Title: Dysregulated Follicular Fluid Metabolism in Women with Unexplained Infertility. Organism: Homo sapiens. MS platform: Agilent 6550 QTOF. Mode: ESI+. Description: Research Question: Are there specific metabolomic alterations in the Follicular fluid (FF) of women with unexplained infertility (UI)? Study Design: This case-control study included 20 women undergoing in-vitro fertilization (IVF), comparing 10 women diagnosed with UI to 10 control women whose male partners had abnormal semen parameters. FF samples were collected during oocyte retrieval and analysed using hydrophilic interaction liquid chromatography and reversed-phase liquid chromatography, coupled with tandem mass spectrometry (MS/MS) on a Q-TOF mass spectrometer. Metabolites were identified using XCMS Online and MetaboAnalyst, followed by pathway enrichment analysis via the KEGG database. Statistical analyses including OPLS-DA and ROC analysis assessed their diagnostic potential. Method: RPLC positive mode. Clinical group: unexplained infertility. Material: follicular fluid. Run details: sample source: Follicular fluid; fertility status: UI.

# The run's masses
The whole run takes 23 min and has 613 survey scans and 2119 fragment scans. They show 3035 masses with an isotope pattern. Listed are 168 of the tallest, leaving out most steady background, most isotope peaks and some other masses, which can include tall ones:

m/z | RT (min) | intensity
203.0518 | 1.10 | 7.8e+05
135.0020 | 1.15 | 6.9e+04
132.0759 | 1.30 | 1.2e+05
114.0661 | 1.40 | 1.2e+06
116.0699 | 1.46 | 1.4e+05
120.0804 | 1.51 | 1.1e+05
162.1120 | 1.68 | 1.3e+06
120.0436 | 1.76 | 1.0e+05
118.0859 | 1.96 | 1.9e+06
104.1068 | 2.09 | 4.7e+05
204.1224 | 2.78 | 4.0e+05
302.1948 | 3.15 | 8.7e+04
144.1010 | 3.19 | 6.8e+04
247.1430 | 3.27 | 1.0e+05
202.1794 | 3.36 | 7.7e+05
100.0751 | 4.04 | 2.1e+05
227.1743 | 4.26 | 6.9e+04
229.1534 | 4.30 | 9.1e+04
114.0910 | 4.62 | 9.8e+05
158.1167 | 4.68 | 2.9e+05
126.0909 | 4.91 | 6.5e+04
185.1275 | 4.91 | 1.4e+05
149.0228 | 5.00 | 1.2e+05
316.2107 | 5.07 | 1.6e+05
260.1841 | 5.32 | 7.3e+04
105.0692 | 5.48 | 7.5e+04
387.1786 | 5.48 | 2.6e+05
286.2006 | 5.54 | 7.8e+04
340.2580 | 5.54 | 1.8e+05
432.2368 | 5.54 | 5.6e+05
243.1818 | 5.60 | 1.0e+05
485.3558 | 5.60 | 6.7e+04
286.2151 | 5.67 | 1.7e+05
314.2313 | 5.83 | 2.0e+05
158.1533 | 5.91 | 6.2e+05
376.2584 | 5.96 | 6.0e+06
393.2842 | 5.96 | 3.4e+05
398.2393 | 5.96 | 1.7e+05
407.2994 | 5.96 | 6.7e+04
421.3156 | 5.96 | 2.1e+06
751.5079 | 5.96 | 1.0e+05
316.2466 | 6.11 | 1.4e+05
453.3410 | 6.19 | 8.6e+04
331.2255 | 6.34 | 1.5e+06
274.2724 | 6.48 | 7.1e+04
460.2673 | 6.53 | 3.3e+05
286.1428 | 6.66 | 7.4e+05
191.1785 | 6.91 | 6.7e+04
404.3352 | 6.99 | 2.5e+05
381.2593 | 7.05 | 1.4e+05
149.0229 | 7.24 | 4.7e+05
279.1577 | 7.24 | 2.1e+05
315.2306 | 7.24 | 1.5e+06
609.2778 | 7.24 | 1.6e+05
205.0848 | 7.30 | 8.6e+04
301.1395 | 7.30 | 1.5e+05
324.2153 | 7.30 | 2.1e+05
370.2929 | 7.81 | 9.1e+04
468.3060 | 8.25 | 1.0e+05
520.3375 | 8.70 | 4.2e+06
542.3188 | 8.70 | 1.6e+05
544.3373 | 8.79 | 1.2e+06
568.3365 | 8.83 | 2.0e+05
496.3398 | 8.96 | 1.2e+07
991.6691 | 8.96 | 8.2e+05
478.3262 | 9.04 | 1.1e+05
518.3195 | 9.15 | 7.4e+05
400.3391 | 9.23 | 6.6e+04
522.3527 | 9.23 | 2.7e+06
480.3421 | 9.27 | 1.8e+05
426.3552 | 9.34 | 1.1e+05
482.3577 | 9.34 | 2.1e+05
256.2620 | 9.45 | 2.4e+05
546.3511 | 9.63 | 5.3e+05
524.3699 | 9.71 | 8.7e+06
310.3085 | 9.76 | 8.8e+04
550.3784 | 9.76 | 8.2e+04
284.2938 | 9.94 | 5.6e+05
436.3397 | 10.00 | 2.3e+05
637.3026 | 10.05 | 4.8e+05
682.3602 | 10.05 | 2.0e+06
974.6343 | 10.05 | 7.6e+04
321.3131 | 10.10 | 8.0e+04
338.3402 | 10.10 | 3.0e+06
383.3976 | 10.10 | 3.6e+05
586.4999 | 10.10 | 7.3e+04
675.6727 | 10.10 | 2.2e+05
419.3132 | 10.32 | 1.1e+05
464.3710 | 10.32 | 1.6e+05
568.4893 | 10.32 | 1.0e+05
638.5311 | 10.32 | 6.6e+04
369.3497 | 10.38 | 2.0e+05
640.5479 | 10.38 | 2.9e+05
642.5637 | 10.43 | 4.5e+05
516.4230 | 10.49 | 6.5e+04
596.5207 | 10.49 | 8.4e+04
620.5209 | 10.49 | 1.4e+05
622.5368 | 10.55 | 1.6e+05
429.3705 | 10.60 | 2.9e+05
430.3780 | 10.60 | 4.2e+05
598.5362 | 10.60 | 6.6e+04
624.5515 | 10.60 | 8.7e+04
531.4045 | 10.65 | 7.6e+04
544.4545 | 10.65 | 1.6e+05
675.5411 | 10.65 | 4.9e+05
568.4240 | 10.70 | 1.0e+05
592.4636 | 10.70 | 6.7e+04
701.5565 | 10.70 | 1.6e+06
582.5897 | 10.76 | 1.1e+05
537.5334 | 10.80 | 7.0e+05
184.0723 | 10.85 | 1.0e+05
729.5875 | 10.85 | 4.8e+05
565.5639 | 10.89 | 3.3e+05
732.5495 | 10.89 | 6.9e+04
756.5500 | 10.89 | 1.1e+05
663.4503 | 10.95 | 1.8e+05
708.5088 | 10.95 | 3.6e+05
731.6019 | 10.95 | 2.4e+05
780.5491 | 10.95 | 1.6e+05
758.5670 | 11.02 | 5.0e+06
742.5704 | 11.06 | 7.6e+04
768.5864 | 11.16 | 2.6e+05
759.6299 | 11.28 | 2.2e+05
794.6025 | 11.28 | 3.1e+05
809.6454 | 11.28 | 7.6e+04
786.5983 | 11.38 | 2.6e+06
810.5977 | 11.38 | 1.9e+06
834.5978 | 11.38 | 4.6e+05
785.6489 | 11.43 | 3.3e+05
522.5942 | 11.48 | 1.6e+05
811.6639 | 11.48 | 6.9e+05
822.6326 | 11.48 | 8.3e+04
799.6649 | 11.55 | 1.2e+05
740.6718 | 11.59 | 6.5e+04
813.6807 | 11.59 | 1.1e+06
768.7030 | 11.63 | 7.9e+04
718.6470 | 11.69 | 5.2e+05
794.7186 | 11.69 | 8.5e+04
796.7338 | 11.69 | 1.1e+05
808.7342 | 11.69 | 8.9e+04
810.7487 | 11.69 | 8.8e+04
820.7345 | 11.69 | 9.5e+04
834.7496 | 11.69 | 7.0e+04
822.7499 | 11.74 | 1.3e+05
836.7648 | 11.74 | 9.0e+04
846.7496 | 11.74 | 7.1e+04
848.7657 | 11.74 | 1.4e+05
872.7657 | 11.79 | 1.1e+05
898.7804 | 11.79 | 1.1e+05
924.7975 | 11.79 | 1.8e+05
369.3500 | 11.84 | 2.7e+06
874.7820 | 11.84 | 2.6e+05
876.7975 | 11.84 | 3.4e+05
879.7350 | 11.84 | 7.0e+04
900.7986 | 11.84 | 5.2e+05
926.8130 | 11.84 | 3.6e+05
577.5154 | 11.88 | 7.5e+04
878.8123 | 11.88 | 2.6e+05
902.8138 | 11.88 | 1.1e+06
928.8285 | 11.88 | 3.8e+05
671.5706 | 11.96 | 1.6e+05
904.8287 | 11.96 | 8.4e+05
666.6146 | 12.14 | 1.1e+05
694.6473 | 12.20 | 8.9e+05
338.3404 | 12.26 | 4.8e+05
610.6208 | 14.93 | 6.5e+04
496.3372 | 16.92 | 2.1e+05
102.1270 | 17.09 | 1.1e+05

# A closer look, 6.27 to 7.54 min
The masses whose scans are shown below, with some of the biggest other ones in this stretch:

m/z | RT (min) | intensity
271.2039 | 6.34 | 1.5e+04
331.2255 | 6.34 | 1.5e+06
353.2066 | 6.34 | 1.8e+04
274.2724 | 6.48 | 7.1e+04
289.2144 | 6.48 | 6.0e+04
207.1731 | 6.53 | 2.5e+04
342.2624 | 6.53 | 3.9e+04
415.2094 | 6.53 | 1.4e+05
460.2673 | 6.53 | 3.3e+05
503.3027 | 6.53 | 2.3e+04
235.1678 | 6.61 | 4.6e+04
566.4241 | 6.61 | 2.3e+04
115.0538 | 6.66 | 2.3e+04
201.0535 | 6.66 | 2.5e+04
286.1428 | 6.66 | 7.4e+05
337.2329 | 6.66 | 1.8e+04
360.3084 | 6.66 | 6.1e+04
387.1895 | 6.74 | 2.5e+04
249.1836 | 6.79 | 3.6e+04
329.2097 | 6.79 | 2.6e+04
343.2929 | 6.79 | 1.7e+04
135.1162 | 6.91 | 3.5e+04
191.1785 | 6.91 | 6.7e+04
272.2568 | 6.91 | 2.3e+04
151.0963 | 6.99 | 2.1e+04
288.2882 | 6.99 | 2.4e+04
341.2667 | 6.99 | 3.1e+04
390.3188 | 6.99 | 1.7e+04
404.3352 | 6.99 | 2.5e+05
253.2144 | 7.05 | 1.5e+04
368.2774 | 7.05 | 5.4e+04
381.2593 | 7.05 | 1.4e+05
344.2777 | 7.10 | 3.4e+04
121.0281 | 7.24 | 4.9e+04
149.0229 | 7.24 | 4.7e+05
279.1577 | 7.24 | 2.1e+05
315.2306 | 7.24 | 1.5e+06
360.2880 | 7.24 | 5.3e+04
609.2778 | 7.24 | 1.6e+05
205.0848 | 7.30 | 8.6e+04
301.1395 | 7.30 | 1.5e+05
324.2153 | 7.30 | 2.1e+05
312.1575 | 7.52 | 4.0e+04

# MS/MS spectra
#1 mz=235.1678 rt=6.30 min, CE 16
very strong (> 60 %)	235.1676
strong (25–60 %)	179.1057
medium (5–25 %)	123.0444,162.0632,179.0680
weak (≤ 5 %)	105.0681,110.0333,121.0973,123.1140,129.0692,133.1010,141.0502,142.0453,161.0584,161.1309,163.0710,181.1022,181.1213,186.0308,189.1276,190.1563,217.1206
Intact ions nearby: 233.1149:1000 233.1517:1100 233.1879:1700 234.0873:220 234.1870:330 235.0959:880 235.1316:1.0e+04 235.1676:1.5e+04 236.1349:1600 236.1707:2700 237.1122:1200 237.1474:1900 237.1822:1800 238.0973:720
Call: Composition C15H23O2+; not identified further.
Peak assignments: 129.0692: C10H9+ | 133.1010: C10H13+ | 161.1309: C12H17+ (loss of C3H6O2) | 179.1057: C11H15O2+ (loss of C4H8) | 181.1213: C11H17O2+ (loss of C4H6) | 235.1676: precursor

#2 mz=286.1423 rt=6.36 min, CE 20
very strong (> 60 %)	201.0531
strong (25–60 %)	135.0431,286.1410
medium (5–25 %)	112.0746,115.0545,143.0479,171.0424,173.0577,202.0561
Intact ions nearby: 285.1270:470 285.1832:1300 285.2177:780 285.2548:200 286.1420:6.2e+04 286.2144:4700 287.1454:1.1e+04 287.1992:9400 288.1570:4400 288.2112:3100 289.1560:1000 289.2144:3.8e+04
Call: Level 2: Piperine | C17H19NO3 | [M+H]+ | O=C(C=CC=Cc1ccc2c(c1)OCO2)N1CCCCC1. Compound class: Alkaloids and derivatives.
Peak assignments: 112.0746: C6H10NO+ from *C(=O)N1CCCCC1 | 115.0545: C9H7+ | 135.0431: C8H7O2+ | 143.0479: C10H7O+ | 171.0424: C11H7O2+ | 173.0577: C11H9O2+ from *C=CC=Cc1ccc2c(c1)OCO2 | 201.0531: C12H9O3+ from *C(=O)C=CC=Cc1ccc2c(c1)OCO2 | 286.1410: precursor

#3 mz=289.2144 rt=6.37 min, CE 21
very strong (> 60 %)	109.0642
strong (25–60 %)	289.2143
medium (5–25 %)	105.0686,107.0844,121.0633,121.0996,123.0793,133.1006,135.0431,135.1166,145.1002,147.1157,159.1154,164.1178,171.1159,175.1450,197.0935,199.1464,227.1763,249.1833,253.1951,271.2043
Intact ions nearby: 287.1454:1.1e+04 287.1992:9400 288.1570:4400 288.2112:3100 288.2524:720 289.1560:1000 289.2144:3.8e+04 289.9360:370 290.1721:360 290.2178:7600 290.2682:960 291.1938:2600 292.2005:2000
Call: C19H29O2+; most likely C19H28O2 as [M+H]+. No structure assigned. Likely class: Steroids and steroid derivatives.
Ranked candidates for C19H28O2 [M+H]+: 0.22 Testosterone, CC12CCC(=O)C=C1CCC1C2CCC2(C)C(O)CCC12 | 0.78 not listed
Peak assignments: 105.0686: C8H9+ | 107.0844: C8H11+ | 109.0642: C7H9O+ | 121.0633: C8H9O+ | 121.0996: C9H13+ | 123.0793: C8H11O+ | 133.1006: C10H13+ | 135.0431: C8H7O2+ | 135.1166: C10H15+ | 145.1002: C11H13+ | 147.1157: C11H15+ | 159.1154: C12H15+ | 171.1159: C13H15+ | 199.1464: C15H19+ (loss of C4H10O2) | 249.1833: C16H25O2+ (loss of C3H4) | 271.2043: C19H27O+ (loss of H2O) | 289.2143: precursor

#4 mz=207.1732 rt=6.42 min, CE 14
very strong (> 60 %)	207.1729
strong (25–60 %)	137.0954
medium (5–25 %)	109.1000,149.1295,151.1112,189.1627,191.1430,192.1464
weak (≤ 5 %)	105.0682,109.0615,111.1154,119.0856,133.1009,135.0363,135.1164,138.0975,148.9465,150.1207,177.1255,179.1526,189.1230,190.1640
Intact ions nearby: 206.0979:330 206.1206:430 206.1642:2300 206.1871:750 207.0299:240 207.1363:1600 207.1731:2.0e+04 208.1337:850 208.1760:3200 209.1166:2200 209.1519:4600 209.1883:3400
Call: Tentatively Cashmeran, CC1C(C)(C)C2=C(C(=O)CCC2)C1(C)C (C14H22O, [M+H]+). Likely class: Organooxygen compounds.
Ranked candidates for C14H22O [M+H]+: 0.52 Cashmeran, CC1C(C)(C)C2=C(C(=O)CCC2)C1(C)C | 0.48 not listed
Peak assignments: 109.1000: C8H13+ (loss of C6H10O) | 111.1154: C8H15+ (loss of C6H8O) | 119.0856: C9H11+ (loss of C5H12O) | 133.1009: C10H13+ (loss of C4H10O) | 135.1164: C10H15+ (loss of C4H8O) | 137.0954: C9H13O+ (loss of C5H10) | 151.1112: C10H15O+ (loss of C4H8) | 177.1255: C12H17O+ (loss of C2H6) | 189.1627: C14H21+ (loss of H2O) | 207.1729: precursor

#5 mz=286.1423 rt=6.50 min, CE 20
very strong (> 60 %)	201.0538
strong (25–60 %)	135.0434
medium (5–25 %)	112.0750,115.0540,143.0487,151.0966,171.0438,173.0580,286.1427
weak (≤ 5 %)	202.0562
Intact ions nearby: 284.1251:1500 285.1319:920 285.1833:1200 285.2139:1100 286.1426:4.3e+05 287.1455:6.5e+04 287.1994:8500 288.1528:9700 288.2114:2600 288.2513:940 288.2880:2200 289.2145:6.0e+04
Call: Piperine, C17H19NO3, [M+H]+, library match (level 2). SMILES O=C(C=CC=Cc1ccc2c(c1)OCO2)N1CCCCC1. (Alkaloids and derivatives).
Peak assignments: 112.0750: C6H10NO+ from *C(=O)N1CCCCC1 | 115.0540: C9H7+ | 135.0434: C8H7O2+ | 143.0487: C10H7O+ | 171.0438: C11H7O2+ | 173.0580: C11H9O2+ from *C=CC=Cc1ccc2c(c1)OCO2 | 201.0538: C12H9O3+ from *C(=O)C=CC=Cc1ccc2c(c1)OCO2 | 286.1427: precursor

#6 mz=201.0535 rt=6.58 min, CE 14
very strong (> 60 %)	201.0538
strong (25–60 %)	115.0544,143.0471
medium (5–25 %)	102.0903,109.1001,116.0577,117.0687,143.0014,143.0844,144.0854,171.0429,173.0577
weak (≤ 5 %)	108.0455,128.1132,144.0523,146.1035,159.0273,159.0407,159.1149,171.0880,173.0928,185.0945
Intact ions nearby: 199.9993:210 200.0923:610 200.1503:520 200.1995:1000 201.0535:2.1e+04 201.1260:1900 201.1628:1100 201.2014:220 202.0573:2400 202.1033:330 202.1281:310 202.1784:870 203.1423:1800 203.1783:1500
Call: This mass peaks at the same time as that of scan 2, whose fragments include this mass, so it may be a piece broken off in the ion source. Without that clue: Tentative composition C12H9O3+. The call may need more than this one scan.

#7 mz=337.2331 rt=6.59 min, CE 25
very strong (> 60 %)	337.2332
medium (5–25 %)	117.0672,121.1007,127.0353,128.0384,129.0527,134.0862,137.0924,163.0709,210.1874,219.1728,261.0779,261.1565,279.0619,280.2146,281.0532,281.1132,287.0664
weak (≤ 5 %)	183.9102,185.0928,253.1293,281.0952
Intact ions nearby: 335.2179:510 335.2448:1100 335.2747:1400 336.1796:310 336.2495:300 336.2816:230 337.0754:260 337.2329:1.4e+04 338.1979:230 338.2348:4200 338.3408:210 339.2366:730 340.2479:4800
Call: Small ions: 121.1007 C9H13+.

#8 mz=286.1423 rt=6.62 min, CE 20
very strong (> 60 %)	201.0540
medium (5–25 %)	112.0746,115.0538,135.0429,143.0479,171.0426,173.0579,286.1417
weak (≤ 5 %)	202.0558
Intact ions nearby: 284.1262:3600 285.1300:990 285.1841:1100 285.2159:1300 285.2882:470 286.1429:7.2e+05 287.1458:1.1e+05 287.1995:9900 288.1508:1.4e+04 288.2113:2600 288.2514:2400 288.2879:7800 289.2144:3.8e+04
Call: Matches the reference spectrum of Piperine. Formula C17H19NO3, ion [M+H]+, structure O=C(C=CC=Cc1ccc2c(c1)OCO2)N1CCCCC1. Class: Alkaloids and derivatives.
Peak assignments: 112.0746: C6H10NO+ from *C(=O)N1CCCCC1 | 115.0538: C9H7+ | 135.0429: C8H7O2+ | 143.0479: C10H7O+ | 171.0426: C11H7O2+ | 173.0579: C11H9O2+ from *C=CC=Cc1ccc2c(c1)OCO2 | 201.0540: C12H9O3+ from *C(=O)C=CC=Cc1ccc2c(c1)OCO2 | 286.1417: precursor

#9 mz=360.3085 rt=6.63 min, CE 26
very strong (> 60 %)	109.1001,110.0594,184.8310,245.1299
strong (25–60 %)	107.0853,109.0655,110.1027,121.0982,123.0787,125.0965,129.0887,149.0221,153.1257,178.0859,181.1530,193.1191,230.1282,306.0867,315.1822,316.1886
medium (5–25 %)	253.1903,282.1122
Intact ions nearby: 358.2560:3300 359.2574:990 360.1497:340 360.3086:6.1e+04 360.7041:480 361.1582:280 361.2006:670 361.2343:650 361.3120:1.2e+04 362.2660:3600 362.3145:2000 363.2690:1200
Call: Small ions: 110.0594 C6H8NO+, 109.1001 C8H13+, 107.0853 C8H11+.

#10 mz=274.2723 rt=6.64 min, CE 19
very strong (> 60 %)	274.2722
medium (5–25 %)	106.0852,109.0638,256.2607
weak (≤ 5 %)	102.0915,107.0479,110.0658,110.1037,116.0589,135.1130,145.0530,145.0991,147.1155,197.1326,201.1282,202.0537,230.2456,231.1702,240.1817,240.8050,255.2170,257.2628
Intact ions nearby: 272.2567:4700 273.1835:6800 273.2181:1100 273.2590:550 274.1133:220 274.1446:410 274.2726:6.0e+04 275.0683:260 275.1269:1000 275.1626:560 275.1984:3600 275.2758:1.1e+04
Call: Composition C16H36NO2+; not identified further.

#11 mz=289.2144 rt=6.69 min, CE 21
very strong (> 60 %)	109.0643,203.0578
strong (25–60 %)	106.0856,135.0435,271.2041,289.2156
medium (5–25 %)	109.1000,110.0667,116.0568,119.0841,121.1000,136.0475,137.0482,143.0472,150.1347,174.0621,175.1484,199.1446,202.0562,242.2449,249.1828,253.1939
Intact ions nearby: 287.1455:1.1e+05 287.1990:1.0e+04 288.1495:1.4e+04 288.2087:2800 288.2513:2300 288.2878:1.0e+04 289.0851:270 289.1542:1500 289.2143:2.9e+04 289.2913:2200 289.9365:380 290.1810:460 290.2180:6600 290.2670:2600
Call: Composition C19H29O2+; not identified further.

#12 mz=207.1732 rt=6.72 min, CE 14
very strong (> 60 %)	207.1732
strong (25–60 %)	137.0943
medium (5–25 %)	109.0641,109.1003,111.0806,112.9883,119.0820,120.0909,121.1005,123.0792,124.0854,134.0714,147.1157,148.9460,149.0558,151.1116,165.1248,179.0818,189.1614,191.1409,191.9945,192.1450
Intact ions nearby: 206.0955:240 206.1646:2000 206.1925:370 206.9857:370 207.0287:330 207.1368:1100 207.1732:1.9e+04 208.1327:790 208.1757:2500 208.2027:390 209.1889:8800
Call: Tentative composition C14H23O+. The call may need more than this one scan.

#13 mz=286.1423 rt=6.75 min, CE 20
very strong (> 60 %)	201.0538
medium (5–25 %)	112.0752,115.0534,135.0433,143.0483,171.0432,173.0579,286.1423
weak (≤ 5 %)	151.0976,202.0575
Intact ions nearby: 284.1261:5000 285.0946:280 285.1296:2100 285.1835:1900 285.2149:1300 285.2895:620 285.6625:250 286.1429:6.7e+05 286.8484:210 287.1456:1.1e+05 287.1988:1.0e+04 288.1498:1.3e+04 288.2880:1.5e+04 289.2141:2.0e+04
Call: Piperine, C17H19NO3, [M+H]+, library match (level 2). SMILES c12cc(C=CC=CC(=O)N3CCCCC3)ccc1OCO2. (Alkaloids and derivatives).
Peak assignments: 112.0752: C6H10NO+ from *C(=O)N1CCCCC1 | 115.0534: C9H7+ | 135.0433: C8H7O2+ | 143.0483: C10H7O+ | 171.0432: C11H7O2+ | 173.0579: C11H9O2+ from *C=CC=Cc1ccc2c(c1)OCO2 | 201.0538: C12H9O3+ from *C(=O)C=CC=Cc1ccc2c(c1)OCO2 | 286.1423: precursor

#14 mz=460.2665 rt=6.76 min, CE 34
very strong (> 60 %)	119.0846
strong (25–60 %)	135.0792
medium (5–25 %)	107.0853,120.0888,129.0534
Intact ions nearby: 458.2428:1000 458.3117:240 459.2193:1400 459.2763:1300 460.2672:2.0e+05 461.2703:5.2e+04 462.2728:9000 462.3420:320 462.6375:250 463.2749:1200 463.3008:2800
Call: Small ions: 119.0846 C9H11+, 107.0853 C8H11+.

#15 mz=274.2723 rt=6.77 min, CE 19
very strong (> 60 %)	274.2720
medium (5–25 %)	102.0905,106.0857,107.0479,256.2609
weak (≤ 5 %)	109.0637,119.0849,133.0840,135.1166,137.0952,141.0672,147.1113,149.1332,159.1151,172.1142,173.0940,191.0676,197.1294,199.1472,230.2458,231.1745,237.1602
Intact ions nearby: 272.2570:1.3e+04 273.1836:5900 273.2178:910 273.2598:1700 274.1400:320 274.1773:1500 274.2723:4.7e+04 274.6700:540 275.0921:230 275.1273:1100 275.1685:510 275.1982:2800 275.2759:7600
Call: Composition C16H36NO2+; not identified further.
Ranked candidates: 0.25 Palmitic acid, CCCCCCCCCCCCCCCC(=O)O as [M+NH4]+ | 0.11 Lauryldiethanolamine, CCCCCCCCCCCCN(CCO)CCO as [M+H]+ | 0.64 not listed
Peak assignments: 102.0905: C5H12NO+ | 106.0857: C4H12NO2+ | 135.1166: C10H15+ | 230.2458: C14H32NO+ (loss of C2H4O) | 256.2609: C16H34NO+ (loss of H2O) | 274.2720: precursor

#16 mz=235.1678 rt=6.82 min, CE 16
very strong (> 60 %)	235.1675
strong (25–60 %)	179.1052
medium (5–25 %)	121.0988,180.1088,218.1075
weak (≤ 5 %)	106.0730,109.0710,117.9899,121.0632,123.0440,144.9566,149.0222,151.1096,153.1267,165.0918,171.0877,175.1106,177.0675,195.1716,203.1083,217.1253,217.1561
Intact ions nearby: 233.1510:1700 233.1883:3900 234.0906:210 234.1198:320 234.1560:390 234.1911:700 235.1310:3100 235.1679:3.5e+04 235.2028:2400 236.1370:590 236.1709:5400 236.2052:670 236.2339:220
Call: Tentatively 3,5-Ditert-butyl-4-hydroxybenzaldehyde, CC(C)(C)c1cc(C=O)cc(C(C)(C)C)c1O (C15H22O2, [M+H]+). The call may need more than this one scan.
Ranked candidates for C15H22O2 [M+H]+: 0.64 3,5-Ditert-butyl-4-hydroxybenzaldehyde, CC(C)(C)c1cc(C=O)cc(C(C)(C)C)c1O | 0.03 3,5-Di-tert-butylsalicylaldehyde, CC(C)(C)c1cc(C=O)c(O)c(C(C)(C)C)c1 | 0.33 not listed
Peak assignments: 121.0632: C8H9O+ | 123.0440: C7H7O2+ | 153.1267: C10H17O+ (loss of C5H6O) | 175.1106: C12H15O+ (loss of C3H8O) | 179.1052: C11H15O2+ (loss of C4H8) | 235.1675: precursor

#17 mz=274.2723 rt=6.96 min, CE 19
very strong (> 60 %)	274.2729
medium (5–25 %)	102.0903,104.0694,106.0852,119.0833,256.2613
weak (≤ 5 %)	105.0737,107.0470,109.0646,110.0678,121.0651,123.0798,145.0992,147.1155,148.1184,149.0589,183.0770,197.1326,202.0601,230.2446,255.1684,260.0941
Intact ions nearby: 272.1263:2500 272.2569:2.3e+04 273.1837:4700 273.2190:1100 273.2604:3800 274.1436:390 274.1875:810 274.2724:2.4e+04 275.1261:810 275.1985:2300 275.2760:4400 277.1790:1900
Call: Tentative composition C16H36NO2+.

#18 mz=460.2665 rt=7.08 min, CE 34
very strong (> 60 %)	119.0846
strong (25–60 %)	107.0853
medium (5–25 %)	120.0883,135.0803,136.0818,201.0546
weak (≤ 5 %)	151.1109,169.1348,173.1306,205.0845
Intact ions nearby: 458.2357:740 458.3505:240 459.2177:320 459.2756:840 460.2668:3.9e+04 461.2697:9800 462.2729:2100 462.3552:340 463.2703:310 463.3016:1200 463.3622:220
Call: Small ions: 119.0846 C9H11+, 107.0853 C8H11+.

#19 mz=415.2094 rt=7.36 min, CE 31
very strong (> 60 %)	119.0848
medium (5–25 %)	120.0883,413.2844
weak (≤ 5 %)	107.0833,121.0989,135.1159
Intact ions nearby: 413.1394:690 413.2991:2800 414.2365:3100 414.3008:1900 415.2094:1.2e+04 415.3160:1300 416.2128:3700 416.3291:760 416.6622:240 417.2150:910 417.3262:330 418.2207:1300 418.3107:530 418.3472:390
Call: C24H31O6+; most likely C24H30O6 as [M+H]+. No structure assigned.
Peak assignments: 119.0848: C9H11+ | 135.1159: C10H15+

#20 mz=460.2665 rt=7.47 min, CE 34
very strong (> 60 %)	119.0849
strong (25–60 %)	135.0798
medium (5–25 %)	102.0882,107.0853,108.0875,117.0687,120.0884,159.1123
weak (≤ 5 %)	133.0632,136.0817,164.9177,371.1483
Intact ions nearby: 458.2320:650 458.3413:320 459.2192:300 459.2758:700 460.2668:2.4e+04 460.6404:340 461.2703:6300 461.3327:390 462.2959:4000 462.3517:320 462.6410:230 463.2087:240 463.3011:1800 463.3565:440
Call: Small ions: 159.1123 C7H15N2O2+, 135.0798 C9H11O+, 119.0849 C9H11+, 117.0687 C9H9+, 107.0853 C8H11+. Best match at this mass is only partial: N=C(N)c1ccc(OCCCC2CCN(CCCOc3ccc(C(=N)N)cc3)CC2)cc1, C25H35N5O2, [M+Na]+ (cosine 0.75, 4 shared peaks).

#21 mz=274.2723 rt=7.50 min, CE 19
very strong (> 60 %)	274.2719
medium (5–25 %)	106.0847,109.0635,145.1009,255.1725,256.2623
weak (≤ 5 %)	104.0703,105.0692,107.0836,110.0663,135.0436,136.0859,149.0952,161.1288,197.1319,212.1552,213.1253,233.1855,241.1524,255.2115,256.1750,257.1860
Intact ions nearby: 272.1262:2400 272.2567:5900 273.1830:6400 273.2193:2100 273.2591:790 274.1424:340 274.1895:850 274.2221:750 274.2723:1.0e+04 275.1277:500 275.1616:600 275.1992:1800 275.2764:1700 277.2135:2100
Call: Tentative composition C16H36NO2+.

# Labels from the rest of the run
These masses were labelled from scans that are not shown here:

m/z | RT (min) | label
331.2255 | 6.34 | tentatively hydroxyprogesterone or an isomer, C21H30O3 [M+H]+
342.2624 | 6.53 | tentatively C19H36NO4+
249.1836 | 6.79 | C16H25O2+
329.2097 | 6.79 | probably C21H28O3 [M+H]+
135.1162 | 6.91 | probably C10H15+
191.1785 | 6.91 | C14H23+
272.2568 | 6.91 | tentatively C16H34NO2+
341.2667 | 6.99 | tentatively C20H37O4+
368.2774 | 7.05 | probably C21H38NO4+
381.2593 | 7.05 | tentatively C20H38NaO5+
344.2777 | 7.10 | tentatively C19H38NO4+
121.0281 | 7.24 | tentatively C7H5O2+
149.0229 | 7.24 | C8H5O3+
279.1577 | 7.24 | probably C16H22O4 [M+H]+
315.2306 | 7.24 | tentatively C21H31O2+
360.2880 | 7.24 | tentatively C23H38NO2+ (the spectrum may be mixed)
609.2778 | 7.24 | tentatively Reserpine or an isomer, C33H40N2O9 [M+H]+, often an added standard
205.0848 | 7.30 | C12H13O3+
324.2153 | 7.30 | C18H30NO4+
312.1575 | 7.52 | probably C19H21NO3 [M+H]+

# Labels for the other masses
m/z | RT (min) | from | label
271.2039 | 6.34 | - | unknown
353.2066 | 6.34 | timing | probably [M+Na]+ of the molecule that gives 331.2255 (tentatively hydroxyprogesterone or an isomer)
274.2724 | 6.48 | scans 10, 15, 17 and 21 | probably C16H36NO2+
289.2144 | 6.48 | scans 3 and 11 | probably C19H28O2 [M+H]+
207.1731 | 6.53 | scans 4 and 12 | tentatively Cashmeran, C14H22O [M+H]+
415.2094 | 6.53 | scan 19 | probably C24H30O6 [M+H]+
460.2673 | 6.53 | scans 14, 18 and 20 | unknown
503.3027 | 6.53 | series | probably an ethoxylated polymer, one of a series with steps of C2H4O
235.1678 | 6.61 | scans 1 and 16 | tentatively 3,5-Ditert-butyl-4-hydroxybenzaldehyde, C15H22O2 [M+H]+, usually a lab contaminant
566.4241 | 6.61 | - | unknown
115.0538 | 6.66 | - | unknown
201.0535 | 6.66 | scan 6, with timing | C12H9O3+, probably an in-source fragment of the molecule that gives 286.1428 (putatively Piperine)
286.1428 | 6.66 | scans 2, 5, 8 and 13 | putatively Piperine, C17H19NO3 [M+H]+
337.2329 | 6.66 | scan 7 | unknown
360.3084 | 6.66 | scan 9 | unknown
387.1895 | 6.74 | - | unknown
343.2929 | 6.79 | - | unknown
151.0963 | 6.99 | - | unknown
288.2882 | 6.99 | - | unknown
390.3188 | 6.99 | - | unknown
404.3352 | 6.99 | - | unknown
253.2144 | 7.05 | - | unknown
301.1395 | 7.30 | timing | probably [M+Na]+ of the molecule that gives 279.1577 (C16H22O4)

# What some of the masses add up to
- At 6.34 min, 2 masses probably come from one molecule, tentatively hydroxyprogesterone or an isomer (C21H30O3): 331.2255 [M+H]+ and 353.2066 [M+Na]+.
- At 6.66 min, 2 masses probably come from one molecule, putatively Piperine (C17H19NO3): 286.1428 [M+H]+ and 201.0535 fragment.
- At 7.24 min, 2 masses probably come from one molecule, C16H22O4: 279.1577 [M+H]+ and 301.1395 [M+Na]+.